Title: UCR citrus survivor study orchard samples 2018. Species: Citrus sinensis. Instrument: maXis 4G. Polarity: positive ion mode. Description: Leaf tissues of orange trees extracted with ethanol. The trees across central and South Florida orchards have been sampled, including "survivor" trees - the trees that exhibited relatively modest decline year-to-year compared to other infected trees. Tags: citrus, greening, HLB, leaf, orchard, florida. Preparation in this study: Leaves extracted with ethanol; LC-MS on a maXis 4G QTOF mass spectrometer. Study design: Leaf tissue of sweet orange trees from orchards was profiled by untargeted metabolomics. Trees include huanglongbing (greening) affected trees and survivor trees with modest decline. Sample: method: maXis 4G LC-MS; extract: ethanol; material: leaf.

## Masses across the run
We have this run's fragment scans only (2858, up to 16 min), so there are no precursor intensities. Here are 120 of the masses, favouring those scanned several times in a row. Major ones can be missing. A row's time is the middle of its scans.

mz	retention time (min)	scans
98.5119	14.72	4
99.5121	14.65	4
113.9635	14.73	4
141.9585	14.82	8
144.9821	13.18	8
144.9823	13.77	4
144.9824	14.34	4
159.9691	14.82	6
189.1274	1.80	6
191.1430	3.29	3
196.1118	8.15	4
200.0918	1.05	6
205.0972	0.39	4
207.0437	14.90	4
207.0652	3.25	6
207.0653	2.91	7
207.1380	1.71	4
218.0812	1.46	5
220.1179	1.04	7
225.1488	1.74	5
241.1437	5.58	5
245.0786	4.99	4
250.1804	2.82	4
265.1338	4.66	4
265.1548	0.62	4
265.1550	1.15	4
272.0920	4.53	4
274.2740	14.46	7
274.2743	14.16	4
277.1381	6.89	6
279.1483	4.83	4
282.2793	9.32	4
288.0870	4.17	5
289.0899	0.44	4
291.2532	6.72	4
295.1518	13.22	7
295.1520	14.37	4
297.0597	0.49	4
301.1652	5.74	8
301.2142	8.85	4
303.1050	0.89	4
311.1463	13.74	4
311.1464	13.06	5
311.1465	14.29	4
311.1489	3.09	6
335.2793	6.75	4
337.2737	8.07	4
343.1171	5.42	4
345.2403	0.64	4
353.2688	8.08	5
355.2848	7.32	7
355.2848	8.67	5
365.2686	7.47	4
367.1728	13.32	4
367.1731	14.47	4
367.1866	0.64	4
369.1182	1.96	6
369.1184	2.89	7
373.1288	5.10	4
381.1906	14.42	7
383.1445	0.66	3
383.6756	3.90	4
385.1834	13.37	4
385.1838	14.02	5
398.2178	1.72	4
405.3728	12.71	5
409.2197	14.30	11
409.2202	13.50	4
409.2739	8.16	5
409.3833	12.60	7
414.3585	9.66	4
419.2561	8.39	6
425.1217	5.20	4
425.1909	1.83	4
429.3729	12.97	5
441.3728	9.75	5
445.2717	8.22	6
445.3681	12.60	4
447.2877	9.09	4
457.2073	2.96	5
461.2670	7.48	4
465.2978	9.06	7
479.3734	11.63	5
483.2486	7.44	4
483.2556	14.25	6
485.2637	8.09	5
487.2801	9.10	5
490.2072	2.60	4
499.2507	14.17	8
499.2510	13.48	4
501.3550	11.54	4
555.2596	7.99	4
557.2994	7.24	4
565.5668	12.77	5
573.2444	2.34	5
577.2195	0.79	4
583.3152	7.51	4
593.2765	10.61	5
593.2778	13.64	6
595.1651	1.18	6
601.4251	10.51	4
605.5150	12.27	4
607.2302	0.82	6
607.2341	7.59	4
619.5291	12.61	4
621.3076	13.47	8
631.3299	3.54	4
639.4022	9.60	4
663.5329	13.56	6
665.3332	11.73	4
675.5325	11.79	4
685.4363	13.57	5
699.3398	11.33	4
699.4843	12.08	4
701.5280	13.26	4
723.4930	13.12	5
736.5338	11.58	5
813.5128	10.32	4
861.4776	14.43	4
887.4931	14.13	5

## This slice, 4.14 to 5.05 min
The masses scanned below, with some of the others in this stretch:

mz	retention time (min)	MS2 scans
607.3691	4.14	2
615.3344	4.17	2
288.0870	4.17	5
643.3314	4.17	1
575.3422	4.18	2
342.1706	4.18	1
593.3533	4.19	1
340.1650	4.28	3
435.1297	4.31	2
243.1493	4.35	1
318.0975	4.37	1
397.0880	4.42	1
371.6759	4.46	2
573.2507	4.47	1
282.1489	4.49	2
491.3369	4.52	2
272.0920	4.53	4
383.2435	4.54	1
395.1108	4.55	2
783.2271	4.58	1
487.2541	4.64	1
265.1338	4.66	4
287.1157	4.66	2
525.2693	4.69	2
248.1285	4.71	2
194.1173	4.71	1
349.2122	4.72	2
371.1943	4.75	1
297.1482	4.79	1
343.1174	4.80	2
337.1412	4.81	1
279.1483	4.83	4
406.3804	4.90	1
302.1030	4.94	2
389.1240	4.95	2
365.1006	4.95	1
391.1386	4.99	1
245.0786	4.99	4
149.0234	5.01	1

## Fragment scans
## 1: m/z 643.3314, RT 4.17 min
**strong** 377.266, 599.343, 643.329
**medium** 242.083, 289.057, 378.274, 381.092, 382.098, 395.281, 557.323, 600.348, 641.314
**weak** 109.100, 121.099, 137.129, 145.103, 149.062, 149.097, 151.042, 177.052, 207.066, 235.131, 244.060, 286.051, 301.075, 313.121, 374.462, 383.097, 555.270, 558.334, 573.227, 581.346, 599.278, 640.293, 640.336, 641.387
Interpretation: Losses from the precursor: CO2 to 599.343. Formula: undetermined. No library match.

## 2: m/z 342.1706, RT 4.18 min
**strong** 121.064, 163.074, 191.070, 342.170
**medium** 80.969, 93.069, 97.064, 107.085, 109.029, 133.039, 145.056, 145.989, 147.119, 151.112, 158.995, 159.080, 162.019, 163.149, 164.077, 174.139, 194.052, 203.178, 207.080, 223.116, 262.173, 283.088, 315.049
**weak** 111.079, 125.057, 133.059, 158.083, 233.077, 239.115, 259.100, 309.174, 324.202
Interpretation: The ion is C20H24NO4+. Estimated probability 0.98.
Annotated peaks: 93.069 = C7H9+; 107.085 = C8H11+; 109.029 = C6H5O2+; 111.079 = C7H11O+; 121.064 = C8H9O+; 151.112 = C10H15O+; 159.080 = C11H11O+; 163.149 = C12H19+; 191.070 = C11H11O3+; 207.080 = C15H11O+; 342.170 = precursor

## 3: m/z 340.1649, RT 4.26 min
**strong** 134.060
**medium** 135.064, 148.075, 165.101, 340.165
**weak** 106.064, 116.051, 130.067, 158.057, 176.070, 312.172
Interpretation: C19H22N3O3+; most likely C19H21N3O3 as [M+H]+. No structure assigned. Estimated probability 0.93.
Annotated peaks: 134.060 = C8H8NO+; 148.075 = C9H10NO+; 158.057 = C5H8N3O3+; 176.070 = C10H10NO2+; 340.165 = precursor

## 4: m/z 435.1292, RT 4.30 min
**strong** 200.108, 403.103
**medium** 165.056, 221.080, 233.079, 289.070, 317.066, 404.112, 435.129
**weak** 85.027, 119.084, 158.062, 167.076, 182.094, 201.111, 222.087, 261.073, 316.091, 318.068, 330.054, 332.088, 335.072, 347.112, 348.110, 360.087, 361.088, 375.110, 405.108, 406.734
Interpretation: Losses from the precursor: CH4O to 403.103, C6H10O4 to 289.070. Formula: undetermined. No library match.

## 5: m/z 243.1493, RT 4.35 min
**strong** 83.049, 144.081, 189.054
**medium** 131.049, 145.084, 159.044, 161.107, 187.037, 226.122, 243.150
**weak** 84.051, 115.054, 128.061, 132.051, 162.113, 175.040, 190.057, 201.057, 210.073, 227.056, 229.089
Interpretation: Losses from the precursor: NH3 to 226.122. Small ions: 161.107 C10H13N2+, 144.081 C10H10N+. Formula: undetermined. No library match.

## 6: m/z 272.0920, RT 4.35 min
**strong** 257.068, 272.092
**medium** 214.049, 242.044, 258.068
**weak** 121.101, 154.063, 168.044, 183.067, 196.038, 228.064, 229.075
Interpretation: C15H14NO4+; most likely C15H13NO4 as [M+H]+. No structure assigned. Estimated probability 0.97.
Annotated peaks: 214.049 = C12H8NO3+ loss of C3H6O; 242.044 = C13H8NO4+ loss of C2H6; 257.068 = C14H11NO4+•; 272.092 = precursor

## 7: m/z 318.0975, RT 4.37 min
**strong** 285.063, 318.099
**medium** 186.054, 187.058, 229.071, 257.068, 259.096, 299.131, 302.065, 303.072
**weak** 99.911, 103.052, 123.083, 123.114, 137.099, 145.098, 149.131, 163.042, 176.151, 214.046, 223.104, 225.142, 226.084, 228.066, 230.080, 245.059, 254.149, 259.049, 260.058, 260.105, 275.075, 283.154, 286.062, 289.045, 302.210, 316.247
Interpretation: C16H16NO6+; most likely C16H15NO6 as [M+H]+. No structure assigned. Estimated probability 0.94. Class: Quinolines and derivatives.
Annotated peaks: 186.054 = C11H8NO2+; 228.066 = C13H10NO3+ loss of C3H6O3; 229.071 = C10H13O6+ loss of C6H3N; 230.080 = C13H12NO3+ loss of C3H4O3; 257.068 = C14H11NO4+•; 259.096 = C15H15O4+ loss of CHNO2; 260.105 = C15H16O4+•; 285.063 = C15H11NO5+•; 302.065 = C15H12NO6+ loss of CH4; 318.099 = precursor

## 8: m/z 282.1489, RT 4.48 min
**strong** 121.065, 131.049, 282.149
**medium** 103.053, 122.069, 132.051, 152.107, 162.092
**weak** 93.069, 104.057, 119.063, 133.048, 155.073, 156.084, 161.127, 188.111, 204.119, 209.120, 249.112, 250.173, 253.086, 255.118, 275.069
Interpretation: C18H20NO2+; most likely C18H19NO2 as [M+H]+. No structure assigned. Estimated probability 0.97. Class: Cinnamic acids and derivatives.
Annotated peaks: 121.065 = C8H9O+; 131.049 = C9H7O+; 152.107 = C9H14NO+; 162.092 = C10H12NO+; 282.149 = precursor
Candidates for C18H19NO2 [M+H]+, with the chance of each: CN(CCc1ccc(O)cc1)C(=O)C=Cc1ccccc1 (in silico): 0.20; none of these: 0.80

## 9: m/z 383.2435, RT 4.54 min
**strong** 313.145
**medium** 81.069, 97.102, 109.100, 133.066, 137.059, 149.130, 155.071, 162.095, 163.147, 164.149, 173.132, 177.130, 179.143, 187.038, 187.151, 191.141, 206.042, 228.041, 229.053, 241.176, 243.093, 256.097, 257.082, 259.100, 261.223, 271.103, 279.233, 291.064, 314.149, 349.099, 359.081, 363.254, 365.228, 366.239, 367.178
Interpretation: Small ions: 173.132 C13H17+, 163.147 C12H19+. Formula: undetermined. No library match.

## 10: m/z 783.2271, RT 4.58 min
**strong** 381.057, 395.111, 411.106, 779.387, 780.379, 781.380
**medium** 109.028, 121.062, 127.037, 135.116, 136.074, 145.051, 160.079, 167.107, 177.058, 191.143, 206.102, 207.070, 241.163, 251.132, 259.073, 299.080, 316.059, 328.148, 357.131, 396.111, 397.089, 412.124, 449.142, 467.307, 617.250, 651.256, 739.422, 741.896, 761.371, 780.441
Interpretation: Small ions: 167.107 C10H15O2+, 145.051 C7H5N4+. Formula: undetermined. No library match.

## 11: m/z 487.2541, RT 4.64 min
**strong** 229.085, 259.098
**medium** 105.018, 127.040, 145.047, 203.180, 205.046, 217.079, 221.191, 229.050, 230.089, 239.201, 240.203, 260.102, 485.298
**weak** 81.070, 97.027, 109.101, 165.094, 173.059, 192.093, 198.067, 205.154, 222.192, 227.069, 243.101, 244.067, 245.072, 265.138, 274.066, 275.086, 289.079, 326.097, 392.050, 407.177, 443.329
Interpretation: Best ion formula, uncertain: C24H39O10+. This scan alone may not settle the call.

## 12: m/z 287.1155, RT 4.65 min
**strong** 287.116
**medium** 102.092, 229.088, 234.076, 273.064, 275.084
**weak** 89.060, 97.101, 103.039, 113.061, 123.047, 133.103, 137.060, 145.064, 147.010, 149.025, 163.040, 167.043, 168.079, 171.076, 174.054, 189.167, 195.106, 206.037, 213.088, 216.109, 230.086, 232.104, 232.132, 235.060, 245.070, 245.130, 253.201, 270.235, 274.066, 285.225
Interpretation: The ion is C17H16N2NaO+. Another ion of the same compound would help confirm this.

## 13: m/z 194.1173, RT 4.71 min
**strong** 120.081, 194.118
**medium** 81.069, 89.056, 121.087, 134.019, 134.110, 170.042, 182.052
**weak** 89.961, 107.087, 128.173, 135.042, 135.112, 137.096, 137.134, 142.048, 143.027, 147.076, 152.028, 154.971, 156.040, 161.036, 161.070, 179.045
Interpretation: C11H16NO2+; most likely C11H15NO2 as [M+H]+. No structure assigned. Estimated probability 0.97.
Annotated peaks: 81.069 = C6H9+; 120.081 = C8H10N+ loss of C3H6O2; 137.096 = C9H13O+ loss of C2H3NO; 194.118 = precursor

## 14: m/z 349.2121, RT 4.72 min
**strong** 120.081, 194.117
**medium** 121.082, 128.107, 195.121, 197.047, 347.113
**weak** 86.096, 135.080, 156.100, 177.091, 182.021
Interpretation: C19H29N2O4+; most likely C19H28N2O4 as [M+H]+. No structure assigned. Estimated probability 1.00.
Annotated peaks: 86.096 = C5H12N+; 120.081 = C8H10N+; 128.107 = C7H14NO+; 135.080 = C9H11O+; 194.117 = C11H16NO2+
Candidates for C19H28N2O4 [M+H]+, with the chance of each: CCOC(=O)C(Cc1ccccc1)NC(=O)C(CC(C)C)NC(C)=O (in silico): 0.21; CCOC(=O)C(Cc1ccccc1)NC(=O)C(NC(C)=O)C(C)CC: 0.08; none of these: 0.71

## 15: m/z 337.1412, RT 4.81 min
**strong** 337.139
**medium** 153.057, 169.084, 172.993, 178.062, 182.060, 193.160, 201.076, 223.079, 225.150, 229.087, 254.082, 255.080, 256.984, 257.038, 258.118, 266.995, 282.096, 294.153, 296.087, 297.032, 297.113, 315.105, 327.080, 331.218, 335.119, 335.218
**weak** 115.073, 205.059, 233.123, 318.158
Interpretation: Best ion formula, uncertain: C19H22NaO4+. Another ion of the same compound would help confirm this.

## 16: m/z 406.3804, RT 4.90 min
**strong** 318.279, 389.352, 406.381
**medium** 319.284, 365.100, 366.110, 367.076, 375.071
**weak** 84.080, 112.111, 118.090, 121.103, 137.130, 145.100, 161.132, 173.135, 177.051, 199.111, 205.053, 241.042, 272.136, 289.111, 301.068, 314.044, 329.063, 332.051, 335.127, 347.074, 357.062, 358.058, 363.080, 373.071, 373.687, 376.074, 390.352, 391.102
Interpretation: Lipid FA 18:3 amide of spermidine (C25H47N3O, [M+H]+); chains and positions are not fixed. Estimated probability 0.91.
Annotated peaks: 161.132 = C12H17+; 199.111 = C14H15O+; 318.279 = C21H36NO+ loss of C4H12N2; 389.352 = C25H45N2O+ loss of NH3; 406.381 = precursor

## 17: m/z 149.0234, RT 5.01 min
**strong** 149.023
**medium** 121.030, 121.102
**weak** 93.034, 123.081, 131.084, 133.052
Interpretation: The ion is C8H5O3+.

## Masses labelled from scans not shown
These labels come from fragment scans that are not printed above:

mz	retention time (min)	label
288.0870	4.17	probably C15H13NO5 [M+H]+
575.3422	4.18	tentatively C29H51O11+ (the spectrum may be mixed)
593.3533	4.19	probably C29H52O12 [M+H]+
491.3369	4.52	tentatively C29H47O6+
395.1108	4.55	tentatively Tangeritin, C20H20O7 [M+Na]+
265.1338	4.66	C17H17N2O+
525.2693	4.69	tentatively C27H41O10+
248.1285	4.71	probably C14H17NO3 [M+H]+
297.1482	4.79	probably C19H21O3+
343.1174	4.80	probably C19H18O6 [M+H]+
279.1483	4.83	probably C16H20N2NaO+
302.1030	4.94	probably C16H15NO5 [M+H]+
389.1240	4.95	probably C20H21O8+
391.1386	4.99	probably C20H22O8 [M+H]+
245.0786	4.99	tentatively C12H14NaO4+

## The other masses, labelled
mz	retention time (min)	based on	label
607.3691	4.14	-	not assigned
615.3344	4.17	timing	probably [M+Na]+ of the molecule that gives 593.3533 (C29H52O12)
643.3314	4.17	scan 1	not assigned
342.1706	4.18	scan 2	C20H24NO4+
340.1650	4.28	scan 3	probably C19H21N3O3 [M+H]+
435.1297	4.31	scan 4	not assigned
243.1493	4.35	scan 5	not assigned
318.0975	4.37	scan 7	probably C16H15NO6 [M+H]+
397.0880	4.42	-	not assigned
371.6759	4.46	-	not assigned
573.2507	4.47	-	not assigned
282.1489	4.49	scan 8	probably C18H19NO2 [M+H]+
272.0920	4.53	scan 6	probably C15H13NO4 [M+H]+
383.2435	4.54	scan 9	not assigned
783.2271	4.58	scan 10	not assigned
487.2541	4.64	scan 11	tentatively C24H39O10+
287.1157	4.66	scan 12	probably C17H16N2NaO+
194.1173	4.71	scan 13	probably C11H15NO2 [M+H]+
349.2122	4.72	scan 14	probably C19H28N2O4 [M+H]+
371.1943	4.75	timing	probably [M+Na]+ of the molecule that gives 349.2122 (C19H28N2O4)
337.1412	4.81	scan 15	tentatively C19H22NaO4+
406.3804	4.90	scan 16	FA 18:3 amide of spermidine, C25H47N3O [M+H]+
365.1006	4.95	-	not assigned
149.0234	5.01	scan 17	probably C8H5O3+

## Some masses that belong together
- At 4.19 min, 2 masses probably come from one molecule, C29H52O12: 593.3533 [M+H]+ and 615.3344 [M+Na]+.
- At 4.72 min, 2 masses probably come from one molecule, C19H28N2O4: 349.2122 [M+H]+ and 371.1943 [M+Na]+.